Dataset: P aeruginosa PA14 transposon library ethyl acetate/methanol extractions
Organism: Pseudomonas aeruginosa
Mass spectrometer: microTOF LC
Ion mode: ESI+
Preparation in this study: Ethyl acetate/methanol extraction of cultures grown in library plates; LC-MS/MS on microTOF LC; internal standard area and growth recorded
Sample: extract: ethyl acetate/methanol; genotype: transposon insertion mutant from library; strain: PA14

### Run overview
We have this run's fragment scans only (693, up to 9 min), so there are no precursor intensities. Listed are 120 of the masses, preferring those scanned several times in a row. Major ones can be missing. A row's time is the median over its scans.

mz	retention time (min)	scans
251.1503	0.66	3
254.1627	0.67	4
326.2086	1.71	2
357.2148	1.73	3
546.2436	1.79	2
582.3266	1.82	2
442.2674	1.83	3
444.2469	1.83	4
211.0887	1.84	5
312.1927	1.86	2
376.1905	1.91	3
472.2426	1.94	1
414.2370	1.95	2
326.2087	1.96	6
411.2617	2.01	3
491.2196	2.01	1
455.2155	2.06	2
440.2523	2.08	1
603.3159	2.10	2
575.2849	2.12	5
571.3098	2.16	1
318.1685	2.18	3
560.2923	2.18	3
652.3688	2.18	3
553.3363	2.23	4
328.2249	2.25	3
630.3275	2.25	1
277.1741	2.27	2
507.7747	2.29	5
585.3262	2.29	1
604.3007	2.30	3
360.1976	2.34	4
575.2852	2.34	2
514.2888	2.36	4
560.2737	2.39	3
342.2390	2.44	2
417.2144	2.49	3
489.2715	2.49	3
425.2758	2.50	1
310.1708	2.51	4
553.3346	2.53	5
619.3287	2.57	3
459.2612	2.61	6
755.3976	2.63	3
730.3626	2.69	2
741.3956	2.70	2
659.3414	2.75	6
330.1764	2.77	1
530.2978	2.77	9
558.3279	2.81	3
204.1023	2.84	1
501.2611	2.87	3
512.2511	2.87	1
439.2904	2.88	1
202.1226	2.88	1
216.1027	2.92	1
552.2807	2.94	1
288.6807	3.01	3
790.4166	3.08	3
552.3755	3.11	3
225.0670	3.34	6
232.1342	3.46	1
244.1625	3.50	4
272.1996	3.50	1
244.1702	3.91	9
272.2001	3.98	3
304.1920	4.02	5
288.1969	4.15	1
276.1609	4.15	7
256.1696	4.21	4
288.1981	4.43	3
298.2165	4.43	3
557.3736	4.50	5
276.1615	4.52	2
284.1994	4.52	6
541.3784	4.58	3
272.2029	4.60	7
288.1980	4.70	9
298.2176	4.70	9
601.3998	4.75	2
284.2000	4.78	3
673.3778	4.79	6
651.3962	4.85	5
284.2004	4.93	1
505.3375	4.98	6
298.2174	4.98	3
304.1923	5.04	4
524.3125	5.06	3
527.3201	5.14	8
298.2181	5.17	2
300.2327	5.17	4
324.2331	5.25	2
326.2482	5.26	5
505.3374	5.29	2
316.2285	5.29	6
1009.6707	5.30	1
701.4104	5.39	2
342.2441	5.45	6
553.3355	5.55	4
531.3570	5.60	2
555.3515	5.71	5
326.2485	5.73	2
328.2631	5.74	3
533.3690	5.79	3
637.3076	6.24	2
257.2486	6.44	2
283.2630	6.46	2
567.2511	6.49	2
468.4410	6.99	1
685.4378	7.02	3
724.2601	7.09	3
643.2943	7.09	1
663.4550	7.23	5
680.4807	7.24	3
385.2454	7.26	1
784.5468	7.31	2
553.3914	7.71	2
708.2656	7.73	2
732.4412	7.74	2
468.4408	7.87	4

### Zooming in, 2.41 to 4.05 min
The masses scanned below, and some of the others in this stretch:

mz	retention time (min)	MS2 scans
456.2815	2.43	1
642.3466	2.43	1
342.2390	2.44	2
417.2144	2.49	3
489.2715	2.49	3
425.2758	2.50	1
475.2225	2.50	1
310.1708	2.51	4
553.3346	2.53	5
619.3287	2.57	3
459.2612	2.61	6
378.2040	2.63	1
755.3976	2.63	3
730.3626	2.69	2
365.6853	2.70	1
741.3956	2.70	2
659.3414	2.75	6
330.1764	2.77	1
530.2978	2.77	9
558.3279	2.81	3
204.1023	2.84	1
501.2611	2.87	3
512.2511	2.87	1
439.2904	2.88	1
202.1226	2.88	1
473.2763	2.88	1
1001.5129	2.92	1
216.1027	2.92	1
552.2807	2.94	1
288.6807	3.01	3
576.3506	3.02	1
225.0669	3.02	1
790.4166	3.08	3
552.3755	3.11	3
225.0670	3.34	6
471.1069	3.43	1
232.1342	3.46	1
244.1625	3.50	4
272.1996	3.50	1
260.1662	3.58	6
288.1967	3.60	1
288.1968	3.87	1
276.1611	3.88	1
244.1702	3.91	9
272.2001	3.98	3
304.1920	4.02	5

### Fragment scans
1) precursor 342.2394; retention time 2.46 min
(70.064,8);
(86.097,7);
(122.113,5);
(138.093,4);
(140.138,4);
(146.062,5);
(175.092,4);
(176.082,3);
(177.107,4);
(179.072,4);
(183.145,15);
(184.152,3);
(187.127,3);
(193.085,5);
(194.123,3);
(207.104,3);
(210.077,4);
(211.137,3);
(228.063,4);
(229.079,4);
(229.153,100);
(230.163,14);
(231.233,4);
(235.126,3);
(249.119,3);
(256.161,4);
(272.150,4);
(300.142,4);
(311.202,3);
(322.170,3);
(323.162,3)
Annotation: Tentatively diprotin A, CCC(C)C(N)C(=O)N1CCCC1C(=O)NC(C(=O)O)C(C)CC or a related isomer (C17H31N3O4, [M+H]+). (p = 0.58).
Annotated peaks: 231.233 C14H31O2+; 229.153 C11H21N2O3+; 86.097 C5H12N+; 70.064 C4H8N+
Candidates for C17H31N3O4 [M+H]+, with the chance of each: diprotin A, CCC(C)C(N)C(=O)N1CCCC1C(=O)NC(C(=O)O)C(C)CC 0.32; CCC(C)C(N)C(=O)N1CCC(C(=O)NC(C(=O)O)C(C)C)CC1 0.04; Ile-Pro-Leu, CCC(C)C(N)C(=O)N1CCCC1C(=O)NC(CC(C)C)C(=O)O 0.04; Leu-Pro-Ile, CCC(C)C(NC(=O)C1CCCN1C(=O)C(N)CC(C)C)C(=O)O 0.03; other 0.57

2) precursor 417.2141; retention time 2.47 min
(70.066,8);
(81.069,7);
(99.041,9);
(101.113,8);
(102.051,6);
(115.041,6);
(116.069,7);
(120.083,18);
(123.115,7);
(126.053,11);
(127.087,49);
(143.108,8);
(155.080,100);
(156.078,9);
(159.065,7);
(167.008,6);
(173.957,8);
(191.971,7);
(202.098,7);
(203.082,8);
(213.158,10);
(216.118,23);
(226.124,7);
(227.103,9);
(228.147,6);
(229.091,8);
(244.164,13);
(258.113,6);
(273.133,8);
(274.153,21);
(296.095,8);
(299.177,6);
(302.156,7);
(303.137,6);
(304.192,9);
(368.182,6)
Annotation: Tentative composition C21H29N4O5+. (p = 0.58).
Annotated peaks: 304.192 C18H26NO3+; 299.177 C18H23N2O2+; 274.153 C15H20N3O2+; 273.133 C14H17N4O2+; 258.113 C15H16NO3+; 244.164 C11H22N3O3+; 229.091 C8H13N4O4+; 227.103 C10H15N2O4+; 226.124 C15H16NO+; 213.158 C11H21N2O2+; 203.082 C11H11N2O2+; 202.098 C11H12N3O+; 156.078 C6H10N3O2+; 155.080 C7H11N2O2+; 143.108 C8H15O2+; 127.087 C6H11N2O+; 123.115 C9H15+; 120.083 C8H10N+; 81.069 C6H9+; 70.066 C4H8N+
Candidates for C21H28N4O5 [M+H]+, with the chance of each: NCC(=O)N1CCCC1C(=O)NC(Cc1ccccc1)C(=O)N1CCCC1C(=O)O (in silico) 0.05; CC=C(NC(=O)C(C)N)C(=O)NC(Cc1ccccc1)C(=O)N1CCCC1C(=O)O (in silico) 0.05; NC(Cc1ccccc1)C(=O)N1CCCC1C(=O)NCC(=O)N1CCCC1C(=O)O 0.03; other 0.87

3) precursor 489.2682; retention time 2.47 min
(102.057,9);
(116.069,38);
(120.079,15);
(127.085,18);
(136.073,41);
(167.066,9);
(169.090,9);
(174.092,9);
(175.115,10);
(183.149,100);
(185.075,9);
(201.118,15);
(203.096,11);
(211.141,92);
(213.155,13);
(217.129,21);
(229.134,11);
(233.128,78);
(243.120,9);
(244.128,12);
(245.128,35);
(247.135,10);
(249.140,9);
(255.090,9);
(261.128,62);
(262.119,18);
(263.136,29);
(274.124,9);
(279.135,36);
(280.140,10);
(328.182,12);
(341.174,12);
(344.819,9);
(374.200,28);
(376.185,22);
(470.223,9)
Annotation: Tentatively CC(C)CC(N)C(=O)N1CCCC1C(=O)NC(Cc1ccc(O)cc1)C(=O)N1CCCC1C(=O)O or a related isomer (C25H36N4O6, [M+H]+). (p = 0.52).
Annotated peaks: 376.185 C19H26N3O5+; 328.182 C22H22N3+; 262.119 C13H16N3O3+; 261.128 C19H17O+; 249.140 C17H17N2+; 245.128 C14H17N2O2+; 244.128 C10H18N3O4+; 243.120 C19H15+; 233.128 C13H17N2O2+; 229.134 C14H17N2O+; 217.129 C8H17N4O3+; 211.141 C6H19N4O4+; 185.075 C4H13N2O6+; 183.149 C10H19N2O+; 174.092 C11H12NO+; 167.066 C4H11N2O5+; 136.073 C3H10N3O3+; 127.085 C6H11N2O+; 120.079 C8H10N+
Candidates for C25H36N4O6 [M+H]+, with the chance of each: CC(C)CC(N)C(=O)N1CCCC1C(=O)NC(Cc1ccc(O)cc1)C(=O)N1CCCC1C(=O)O 0.38; CCC(C)C(N)C(=O)N1CCCC1C(=O)NC(Cc1ccc(O)cc1)C(=O)N1CCCC1C(=O)O (in silico) 0.06; other 0.56

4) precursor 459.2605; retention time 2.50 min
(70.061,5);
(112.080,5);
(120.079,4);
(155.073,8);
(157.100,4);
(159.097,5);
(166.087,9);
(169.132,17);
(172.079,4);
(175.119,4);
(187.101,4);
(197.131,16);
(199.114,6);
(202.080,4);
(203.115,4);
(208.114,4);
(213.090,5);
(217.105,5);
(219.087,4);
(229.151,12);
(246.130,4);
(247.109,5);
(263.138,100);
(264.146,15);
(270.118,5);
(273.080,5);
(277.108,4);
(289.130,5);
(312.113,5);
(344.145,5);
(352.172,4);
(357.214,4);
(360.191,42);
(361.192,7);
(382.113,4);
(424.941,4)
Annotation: C24H35N4O5+; most likely C24H34N4O5 as [M+H]+. No structure assigned. This scan alone may not settle the call. (p = 0.71).
Annotated peaks: 360.191 C19H26N3O4+ (C5H9NO lost); 289.130 C14H17N4O3+; 277.108 C15H17O5+; 263.138 C14H19N2O3+; 246.130 C18H16N+; 219.087 C10H11N4O2+; 213.090 C14H13O2+; 208.114 C15H14N+; 203.115 C7H15N4O3+; 175.119 C6H15N4O2+; 169.132 C9H17N2O+; 166.087 C9H12NO2+; 157.100 C12H13+
Candidates for C24H34N4O5 [M+H]+, with the chance of each: CC(C)C(N)C(=O)N1CCCC1C(=O)N1CCCC1C(=O)NC(Cc1ccccc1)C(=O)O (in silico) 0.08; CC(C)C(NC(=O)C1CCCN1)C(=O)N1CCCC1C(=O)NC(Cc1ccccc1)C(=O)O (in silico) 0.03; CC(C)C(N)C(=O)N1CCCC1C(=O)NC(Cc1ccccc1)C(=O)N1CCCC1C(=O)O (in silico) 0.03; other 0.86

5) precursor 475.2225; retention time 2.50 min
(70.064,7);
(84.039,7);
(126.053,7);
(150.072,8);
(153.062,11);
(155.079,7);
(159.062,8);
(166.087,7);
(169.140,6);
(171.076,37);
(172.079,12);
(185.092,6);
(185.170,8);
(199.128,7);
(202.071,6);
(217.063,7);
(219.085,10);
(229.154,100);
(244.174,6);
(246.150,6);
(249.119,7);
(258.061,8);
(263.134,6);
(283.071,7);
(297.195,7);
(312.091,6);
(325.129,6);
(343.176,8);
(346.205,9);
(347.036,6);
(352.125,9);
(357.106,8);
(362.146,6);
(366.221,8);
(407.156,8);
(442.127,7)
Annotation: C20H35N4O7S+; most likely C20H34N4O7S as [M+H]+. No structure assigned. This scan alone may not settle the call. (p = 0.90).
Annotated peaks: 407.156 C15H27N4O7S+ (C5H8 lost); 352.125 C17H22NO5S+; 346.205 C17H32NO4S+; 312.091 C14H18NO5S+; 283.071 C7H15N4O6S+; 244.174 C13H26NOS+; 229.154 C11H21N2O3+; 202.071 C8H12NO5+; 199.128 C10H19N2S+; 185.092 C8H13N2O3+; 171.076 C7H11N2O3+; 166.087 C9H12NO2+; 70.064 C4H8N+

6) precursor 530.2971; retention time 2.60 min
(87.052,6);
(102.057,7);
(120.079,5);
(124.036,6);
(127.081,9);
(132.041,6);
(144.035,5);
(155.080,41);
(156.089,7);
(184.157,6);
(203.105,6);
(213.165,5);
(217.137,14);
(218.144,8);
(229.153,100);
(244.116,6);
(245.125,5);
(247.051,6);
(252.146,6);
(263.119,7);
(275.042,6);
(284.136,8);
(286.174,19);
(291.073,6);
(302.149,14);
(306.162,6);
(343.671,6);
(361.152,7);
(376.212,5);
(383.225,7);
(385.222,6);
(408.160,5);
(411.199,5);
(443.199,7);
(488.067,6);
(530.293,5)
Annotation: Tentative composition C27H40N5O6+. (p = 0.55).
Annotated peaks: 530.293 C27H40N5O6+ (precursor); 411.199 C22H27N4O4+; 385.222 C21H29N4O3+; 376.212 C21H30NO5+; 361.152 C17H21N4O5+; 306.162 C19H20N3O+; 263.119 C17H15N2O+; 245.125 C9H17N4O4+; 244.116 C11H18NO5+; 229.153 C11H21N2O3+; 213.165 C16H21+; 184.157 C8H18N5+; 156.089 C5H10N5O+; 132.041 C3H6N3O3+
Candidates for C27H39N5O6 [M+H]+, with the chance of each: CCC(C)C(NC(=O)C1CCCN1C(=O)C(Cc1ccccc1)NC(=O)C1CCCN1C(=O)CN)C(=O)O 0.07; CC(C)CC(NC(=O)C1CCCN1C(=O)CNC(=O)C(Cc1ccccc1)NC(=O)C1CCCN1)C(=O)O (in silico) 0.05; other 0.88

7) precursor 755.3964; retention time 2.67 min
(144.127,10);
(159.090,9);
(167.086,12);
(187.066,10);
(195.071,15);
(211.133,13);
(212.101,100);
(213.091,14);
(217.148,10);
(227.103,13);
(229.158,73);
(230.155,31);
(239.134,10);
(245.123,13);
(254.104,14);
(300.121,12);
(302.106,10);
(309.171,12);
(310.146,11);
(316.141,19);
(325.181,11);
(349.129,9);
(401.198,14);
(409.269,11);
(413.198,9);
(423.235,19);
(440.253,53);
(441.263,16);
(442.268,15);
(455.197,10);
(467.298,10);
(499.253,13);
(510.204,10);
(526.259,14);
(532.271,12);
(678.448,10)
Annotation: C33H55N8O12+; most likely C33H54N8O12 as [M+H]+. No structure assigned. This scan alone may not settle the call. (p = 0.82).
Annotated peaks: 230.155 C15H20NO+; 229.158 C16H21O+; 211.133 C12H19O3+; 167.086 C13H11+

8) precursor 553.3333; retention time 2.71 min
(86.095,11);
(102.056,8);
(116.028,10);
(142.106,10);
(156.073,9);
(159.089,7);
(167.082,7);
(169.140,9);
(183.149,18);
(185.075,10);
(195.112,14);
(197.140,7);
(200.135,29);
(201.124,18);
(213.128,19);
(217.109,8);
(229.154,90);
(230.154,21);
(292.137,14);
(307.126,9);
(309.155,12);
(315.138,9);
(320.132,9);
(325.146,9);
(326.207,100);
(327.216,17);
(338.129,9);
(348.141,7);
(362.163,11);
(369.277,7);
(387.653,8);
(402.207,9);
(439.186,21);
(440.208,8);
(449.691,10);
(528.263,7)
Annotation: Tentatively CCC(C)C(NC(=O)C(N)CC(N)=O)C(=O)N1CCCC1C(=O)N1CCCC1C(=O)NC(CC(C)C)C(=O)O or a related isomer (C26H44N6O7, [M+H]+). (p = 0.52). Likely class: Polypeptides. This scan alone may not settle the call.
Annotated peaks: 348.141 C18H22NO6+; 326.207 C16H28N3O4+; 325.146 C9H21N6O7+; 315.138 C11H19N6O5+; 309.155 C14H21N4O4+; 230.154 C15H20NO+; 229.154 C11H21N2O3+; 213.128 C15H17O+; 201.124 C9H17N2O3+; 197.140 C9H17N4O+; 195.112 C10H15N2O2+; 183.149 C10H19N2O+; 167.082 C8H11N2O2+; 102.056 C4H8NO2+; 86.095 C5H12N+
Candidates for C26H44N6O7 [M+H]+, with the chance of each: CCC(C)C(NC(=O)C(N)CC(N)=O)C(=O)N1CCCC1C(=O)N1CCCC1C(=O)NC(CC(C)C)C(=O)O 0.28; CCC(C)C(NC(=O)C1CCCN1C(=O)C1CCCN1C(=O)C(NC(=O)C(N)CC(N)=O)C(C)CC)C(=O)O (in silico) 0.08; other 0.64

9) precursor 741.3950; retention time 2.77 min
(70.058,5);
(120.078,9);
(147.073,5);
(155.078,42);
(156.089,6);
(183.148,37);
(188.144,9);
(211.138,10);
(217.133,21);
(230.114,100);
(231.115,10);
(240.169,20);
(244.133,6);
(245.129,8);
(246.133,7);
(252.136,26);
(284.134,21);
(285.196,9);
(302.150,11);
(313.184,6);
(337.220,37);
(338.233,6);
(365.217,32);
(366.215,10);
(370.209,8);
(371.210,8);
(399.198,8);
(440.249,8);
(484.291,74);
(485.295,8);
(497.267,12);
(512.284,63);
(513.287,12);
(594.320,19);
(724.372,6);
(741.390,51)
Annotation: Tentatively CCC(C)C(NC(=O)C1CCCN1C(=O)CNC(=O)C1CCCN1C(=O)C(N)Cc1ccccc1)C(=O)N1CCCC1C(=O)NC(CC(N)=O)C(=O)O or a related isomer (C36H52N8O9, [M+H]+). (p = 0.53).
Annotated peaks: 741.390 C36H53N8O9+ (precursor); 724.372 C36H50N7O9+ (NH3 lost); 302.150 C16H20N3O3+; 217.133 C13H17N2O+; 188.144 C13H18N+; 183.148 C10H19N2O+; 156.089 C5H10N5O+

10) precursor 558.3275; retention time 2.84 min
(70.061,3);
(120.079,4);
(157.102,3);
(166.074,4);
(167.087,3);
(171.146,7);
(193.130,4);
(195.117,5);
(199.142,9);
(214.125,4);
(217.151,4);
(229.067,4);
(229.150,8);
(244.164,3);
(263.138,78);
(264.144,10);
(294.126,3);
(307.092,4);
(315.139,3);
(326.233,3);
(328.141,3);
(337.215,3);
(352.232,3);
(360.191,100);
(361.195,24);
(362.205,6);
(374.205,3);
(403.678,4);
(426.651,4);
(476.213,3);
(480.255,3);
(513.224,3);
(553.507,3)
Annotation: Likely CC(C)C(N)C(=O)NC(C(=O)N1CCCC1C(=O)N1CCCC1C(=O)NC(Cc1ccccc1)C(=O)O)C(C)C or a close isomer (C29H43N5O6, [M+H]+). (p = 0.75).
Annotated peaks: 195.117 C15H15+

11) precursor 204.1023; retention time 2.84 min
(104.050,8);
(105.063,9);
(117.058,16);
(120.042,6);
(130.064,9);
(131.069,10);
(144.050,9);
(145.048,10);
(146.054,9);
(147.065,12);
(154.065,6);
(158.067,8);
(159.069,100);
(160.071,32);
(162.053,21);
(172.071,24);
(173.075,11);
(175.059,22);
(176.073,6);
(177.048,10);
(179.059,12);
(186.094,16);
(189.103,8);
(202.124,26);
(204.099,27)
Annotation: Composition C12H14NO2+; not identified further. This scan alone may not settle the call.

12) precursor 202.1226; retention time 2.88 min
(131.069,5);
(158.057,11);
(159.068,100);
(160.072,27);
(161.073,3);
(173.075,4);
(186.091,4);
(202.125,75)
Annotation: Tentative composition C13H16NO+. This scan alone may not settle the call. (p = 0.64).
Annotated peaks: 202.125 C13H16NO+ (precursor); 186.091 C12H12NO+ (CH4 lost)
Candidates for C13H15NO [M+H]+, with the chance of each: 2-butyl-1H-quinolin-4-one, CCCCc1cc(=O)c2ccccc2[nH]1 0.35; 2-(2-methylpropyl)-1H-quinolin-4-one, CC(C)Cc1cc(=O)c2ccccc2[nH]1 0.03; other 0.62

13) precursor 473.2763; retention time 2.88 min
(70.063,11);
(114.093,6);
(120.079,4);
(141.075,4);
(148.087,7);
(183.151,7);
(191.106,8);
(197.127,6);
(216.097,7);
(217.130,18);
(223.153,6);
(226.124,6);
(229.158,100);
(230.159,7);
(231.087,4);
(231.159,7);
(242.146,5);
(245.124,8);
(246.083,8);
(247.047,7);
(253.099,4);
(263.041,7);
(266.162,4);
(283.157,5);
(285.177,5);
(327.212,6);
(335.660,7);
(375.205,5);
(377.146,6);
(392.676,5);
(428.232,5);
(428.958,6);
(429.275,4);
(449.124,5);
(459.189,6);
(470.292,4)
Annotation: C25H37N4O5+; most likely C25H36N4O5 as [M+H]+. No structure assigned. This scan alone may not settle the call. (p = 0.88).
Annotated peaks: 263.041 C10H7N4O5+; 247.047 C10H7N4O4+; 245.124 C9H17N4O4+; 231.087 C11H11N4O2+; 229.158 C16H21O+; 226.124 C15H16NO+; 217.130 C8H17N4O3+; 216.097 C8H14N3O4+; 197.127 C10H17N2O2+; 191.106 C12H15O2+; 183.151 C10H19N2O+; 148.087 C8H10N3+; 114.093 C6H12NO+
Candidates for C25H36N4O5 [M+H]+, with the chance of each: CCC(C)C(NC(=O)C1CCCN1C(=O)C(Cc1ccccc1)NC(=O)C1CCCN1)C(=O)O (in silico) 0.15; CC(C)CC(NC(=O)C1CCCN1C(=O)C(Cc1ccccc1)NC(=O)C1CCCN1)C(=O)O (in silico) 0.03; other 0.82

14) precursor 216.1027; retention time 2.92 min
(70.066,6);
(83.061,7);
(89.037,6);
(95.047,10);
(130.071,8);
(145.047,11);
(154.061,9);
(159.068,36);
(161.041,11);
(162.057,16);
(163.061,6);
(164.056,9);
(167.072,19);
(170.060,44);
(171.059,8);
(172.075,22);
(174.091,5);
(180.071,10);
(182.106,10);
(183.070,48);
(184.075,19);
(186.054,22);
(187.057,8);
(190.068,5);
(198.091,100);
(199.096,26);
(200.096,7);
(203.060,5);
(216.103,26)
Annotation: C13H14NO2+; most likely C13H13NO2 as [M+H]+. No structure assigned. (p = 0.79).
Annotated peaks: 216.103 C13H14NO2+ (precursor); 198.091 C13H12NO+ (H2O lost); 186.054 C11H8NO2+ (C2H6 lost); 174.091 C11H12NO+ (C2H2O lost); 172.075 C11H10NO+ (C2H4O lost); 170.060 C11H8NO+ (C2H6O lost); 162.057 C9H8NO2+ (C4H6 lost); 95.047 C6H7O+; 89.037 C7H5+; 70.066 C4H8N+

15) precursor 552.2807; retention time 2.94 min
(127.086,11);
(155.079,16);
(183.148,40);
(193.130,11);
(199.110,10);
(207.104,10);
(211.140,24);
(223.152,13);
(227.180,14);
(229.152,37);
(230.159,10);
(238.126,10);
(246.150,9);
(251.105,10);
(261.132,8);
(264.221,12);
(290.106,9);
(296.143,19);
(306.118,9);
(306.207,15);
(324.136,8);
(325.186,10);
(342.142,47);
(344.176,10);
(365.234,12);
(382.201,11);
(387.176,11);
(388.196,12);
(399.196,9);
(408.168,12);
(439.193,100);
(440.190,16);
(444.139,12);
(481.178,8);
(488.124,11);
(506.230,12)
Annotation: Tentatively CCC(C)C(NC(=O)C1CCCN1C(=O)CNC(=O)C1CCCN1C(=O)C(N)Cc1ccccc1)C(=O)O or a related isomer (C27H39N5O6, [M+Na]+). This ion alone may not settle the call. (p = 0.50).
Annotated peaks: 506.230 C26H33N3NaO6+ (CH6N2 lost); 324.136 C18H18N3O3+; 264.221 C14H26N5+; 246.150 C15H20NO2+; 229.152 C9H22N2NaO3+; 227.180 C17H23+

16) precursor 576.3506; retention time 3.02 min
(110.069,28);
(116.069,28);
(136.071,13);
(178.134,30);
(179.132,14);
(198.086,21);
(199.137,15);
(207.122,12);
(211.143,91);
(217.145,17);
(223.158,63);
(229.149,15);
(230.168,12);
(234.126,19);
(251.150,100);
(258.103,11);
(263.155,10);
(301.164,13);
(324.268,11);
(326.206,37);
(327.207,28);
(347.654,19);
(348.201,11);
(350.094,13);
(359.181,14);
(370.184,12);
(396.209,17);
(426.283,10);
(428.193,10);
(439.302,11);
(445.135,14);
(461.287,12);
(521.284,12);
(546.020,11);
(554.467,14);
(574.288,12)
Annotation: Tentative composition C28H46N7O6+. (p = 0.59).
Annotated peaks: 396.209 C19H30N3O6+; 263.155 C18H19N2+; 258.103 C17H12N3+; 211.143 C11H19N2O2+; 198.086 C8H12N3O3+; 178.134 C10H16N3+; 136.071 C3H10N3O3+
Candidates for C28H45N7O6 [M+H]+, with the chance of each: CC(C)CC(N)C(=O)NC(Cc1cnc[nH]1)C(=O)N1CCCC1C(=O)NC(CC(C)C)C(=O)N1CCCC1C(=O)O (in silico) 0.11; CC(C)CC(NC(=O)C1CCCN1C(=O)C(CC(C)C)NC(=O)C(N)Cc1cnc[nH]1)C(=O)N1CCCC1C(=O)O 0.08; other 0.81

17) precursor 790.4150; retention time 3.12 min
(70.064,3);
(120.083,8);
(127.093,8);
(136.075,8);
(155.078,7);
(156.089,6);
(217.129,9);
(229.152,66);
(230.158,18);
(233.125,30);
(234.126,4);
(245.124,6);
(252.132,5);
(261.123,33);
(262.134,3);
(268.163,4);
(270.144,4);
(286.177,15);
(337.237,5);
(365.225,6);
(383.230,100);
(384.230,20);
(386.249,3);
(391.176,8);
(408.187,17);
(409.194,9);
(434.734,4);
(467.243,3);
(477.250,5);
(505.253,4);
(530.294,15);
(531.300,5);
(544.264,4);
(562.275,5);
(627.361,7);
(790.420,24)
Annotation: Tentatively CCC(C)C(NC(=O)C1CCCN1C(=O)CNC(=O)C1CCCN1C(=O)C(Cc1ccccc1)NC(=O)C1CCCN1C(=O)C(N)Cc1ccc(O)cc1)C(=O)O or a related isomer (C41H55N7O9, [M+H]+). (p = 0.67).
Annotated peaks: 790.420 C41H56N7O9+ (precursor); 261.123 C14H17N2O3+; 245.124 C9H17N4O4+; 233.125 C8H17N4O4+; 229.152 C11H21N2O3+; 217.129 C8H17N4O3+; 156.089 C5H10N5O+; 136.075 C8H10NO+

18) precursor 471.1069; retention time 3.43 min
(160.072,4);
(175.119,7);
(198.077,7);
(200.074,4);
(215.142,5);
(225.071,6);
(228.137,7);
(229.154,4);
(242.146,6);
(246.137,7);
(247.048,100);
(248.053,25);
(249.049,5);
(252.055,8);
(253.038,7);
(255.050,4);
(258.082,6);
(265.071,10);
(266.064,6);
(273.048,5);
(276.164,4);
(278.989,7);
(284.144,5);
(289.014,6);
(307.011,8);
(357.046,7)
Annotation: Composition C26H16N4NaO4+; not identified further. This scan alone may not settle the call. (p = 0.95)

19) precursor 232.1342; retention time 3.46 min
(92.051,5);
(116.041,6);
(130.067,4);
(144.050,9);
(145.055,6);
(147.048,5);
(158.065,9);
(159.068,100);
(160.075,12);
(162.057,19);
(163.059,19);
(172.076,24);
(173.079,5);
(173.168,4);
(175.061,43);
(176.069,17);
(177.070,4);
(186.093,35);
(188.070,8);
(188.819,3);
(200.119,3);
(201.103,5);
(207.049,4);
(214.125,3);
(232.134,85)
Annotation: [M+H]+ of C14H17NO2; best candidate, uncertain: 1-hydroxy-2-pentylquinolin-4-one, CCCCCc1cc(=O)c2ccccc2n1O. (p = 0.56).
Annotated peaks: 232.134 C14H18NO2+ (precursor); 188.070 C11H10NO2+ (C3H8 lost); 186.093 C12H12NO+ (C2H6O lost); 176.069 C10H10NO2+ (C4H8 lost); 172.076 C11H10NO+ (C3H8O lost); 160.075 C10H10NO+ (C4H8O lost)
Candidates for C14H17NO2 [M+H]+, with the chance of each: 1-hydroxy-2-pentylquinolin-4-one, CCCCCc1cc(=O)c2ccccc2n1O 0.56; other 0.44

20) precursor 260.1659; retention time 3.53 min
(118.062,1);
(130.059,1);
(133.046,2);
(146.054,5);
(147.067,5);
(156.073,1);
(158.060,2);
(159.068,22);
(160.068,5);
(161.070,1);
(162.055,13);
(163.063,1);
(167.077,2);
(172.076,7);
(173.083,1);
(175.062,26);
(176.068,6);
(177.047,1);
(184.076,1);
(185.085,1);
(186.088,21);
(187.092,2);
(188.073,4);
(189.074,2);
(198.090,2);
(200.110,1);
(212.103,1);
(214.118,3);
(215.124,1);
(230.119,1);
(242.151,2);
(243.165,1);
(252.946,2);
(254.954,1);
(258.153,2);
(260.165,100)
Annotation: Reads as calcium adduct ion (CaC15H26N+). (p = 0.70)

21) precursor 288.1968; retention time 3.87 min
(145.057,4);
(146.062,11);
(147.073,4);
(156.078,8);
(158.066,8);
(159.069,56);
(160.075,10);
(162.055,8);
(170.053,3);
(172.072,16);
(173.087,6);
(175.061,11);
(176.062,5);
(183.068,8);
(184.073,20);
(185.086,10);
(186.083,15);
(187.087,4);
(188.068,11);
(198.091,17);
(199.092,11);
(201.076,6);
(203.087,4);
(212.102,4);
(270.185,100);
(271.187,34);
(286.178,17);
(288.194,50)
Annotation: Tentative composition C18H26NO2+. This scan alone may not settle the call. (p = 0.82).
Annotated peaks: 288.194 C18H26NO2+ (precursor); 270.185 C18H24NO+ (H2O lost); 162.055 C9H8NO2+; 160.075 C10H10NO+; 146.062 C9H8NO+

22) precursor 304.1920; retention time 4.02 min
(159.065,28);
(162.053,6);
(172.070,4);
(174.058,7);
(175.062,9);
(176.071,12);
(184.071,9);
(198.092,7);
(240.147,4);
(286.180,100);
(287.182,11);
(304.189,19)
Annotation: Tentative composition C18H26NO3+. (p = 0.61).
Annotated peaks: 304.189 C18H26NO3+ (precursor); 286.180 C18H24NO2+ (H2O lost); 176.071 C10H10NO2+

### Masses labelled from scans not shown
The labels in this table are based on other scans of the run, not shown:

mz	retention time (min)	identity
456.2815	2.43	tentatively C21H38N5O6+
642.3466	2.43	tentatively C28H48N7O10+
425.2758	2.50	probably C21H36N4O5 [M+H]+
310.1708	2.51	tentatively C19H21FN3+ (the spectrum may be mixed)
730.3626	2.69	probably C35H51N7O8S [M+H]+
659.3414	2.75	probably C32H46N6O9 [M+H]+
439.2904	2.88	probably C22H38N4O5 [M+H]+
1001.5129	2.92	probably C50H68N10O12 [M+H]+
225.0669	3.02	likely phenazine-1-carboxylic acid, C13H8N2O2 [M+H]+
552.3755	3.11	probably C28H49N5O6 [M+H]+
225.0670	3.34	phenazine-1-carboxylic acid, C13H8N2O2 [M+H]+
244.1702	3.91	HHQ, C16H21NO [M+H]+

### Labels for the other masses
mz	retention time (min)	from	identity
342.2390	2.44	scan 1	tentatively diprotin A or an isomer, C17H31N3O4 [M+H]+
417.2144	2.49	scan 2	tentatively C21H29N4O5+
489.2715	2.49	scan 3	tentatively CC(C)CC(N)C(=O)N1CCCC1C(=O)NC(Cc1ccc(O)cc1)C(=O)N1CCCC1C(=O)O or an isomer, C25H36N4O6 [M+H]+
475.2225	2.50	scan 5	probably C20H34N4O7S [M+H]+
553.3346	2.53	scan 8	tentatively CCC(C)C(NC(=O)C(N)CC(N)=O)C(=O)N1CCCC1C(=O)N1CCCC1C(=O)NC(CC(C)C)C(=O)O or an isomer, C26H44N6O7 [M+H]+
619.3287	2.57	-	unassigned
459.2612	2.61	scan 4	probably C24H34N4O5 [M+H]+
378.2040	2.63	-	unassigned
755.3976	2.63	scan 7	probably C33H54N8O12 [M+H]+
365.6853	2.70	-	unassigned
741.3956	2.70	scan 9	tentatively CCC(C)C(NC(=O)C1CCCN1C(=O)CNC(=O)C1CCCN1C(=O)C(N)Cc1ccccc1)C(=O)N1CCCC1C(=O)NC(CC(N)=O)C(=O)O or an isomer, C36H52N8O9 [M+H]+
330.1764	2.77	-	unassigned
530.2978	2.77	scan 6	tentatively C27H40N5O6+
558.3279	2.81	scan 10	likely CC(C)C(N)C(=O)NC(C(=O)N1CCCC1C(=O)N1CCCC1C(=O)NC(Cc1ccccc1)C(=O)O)C(C)C or an isomer, C29H43N5O6 [M+H]+
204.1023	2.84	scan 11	probably C12H14NO2+
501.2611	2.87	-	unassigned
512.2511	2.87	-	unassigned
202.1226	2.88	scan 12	tentatively C13H16NO+
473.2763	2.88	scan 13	probably C25H36N4O5 [M+H]+
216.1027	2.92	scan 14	probably C13H13NO2 [M+H]+
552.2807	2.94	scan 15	tentatively CCC(C)C(NC(=O)C1CCCN1C(=O)CNC(=O)C1CCCN1C(=O)C(N)Cc1ccccc1)C(=O)O or an isomer, C27H39N5O6 [M+Na]+
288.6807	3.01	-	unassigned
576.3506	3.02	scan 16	tentatively C28H46N7O6+
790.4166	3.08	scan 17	tentatively CCC(C)C(NC(=O)C1CCCN1C(=O)CNC(=O)C1CCCN1C(=O)C(Cc1ccccc1)NC(=O)C1CCCN1C(=O)C(N)Cc1ccc(O)cc1)C(=O)O or an isomer, C41H55N7O9 [M+H]+
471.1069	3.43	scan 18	probably C26H16N4NaO4+
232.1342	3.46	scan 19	tentatively 1-hydroxy-2-pentylquinolin-4-one, C14H17NO2 [M+H]+
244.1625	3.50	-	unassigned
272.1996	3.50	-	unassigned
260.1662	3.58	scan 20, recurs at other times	probably a calcium adduct ion (perhaps background, or a peak's tail)
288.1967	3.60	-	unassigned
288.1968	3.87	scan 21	tentatively C18H26NO2+
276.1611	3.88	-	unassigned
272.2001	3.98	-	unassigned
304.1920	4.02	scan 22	tentatively C18H26NO3+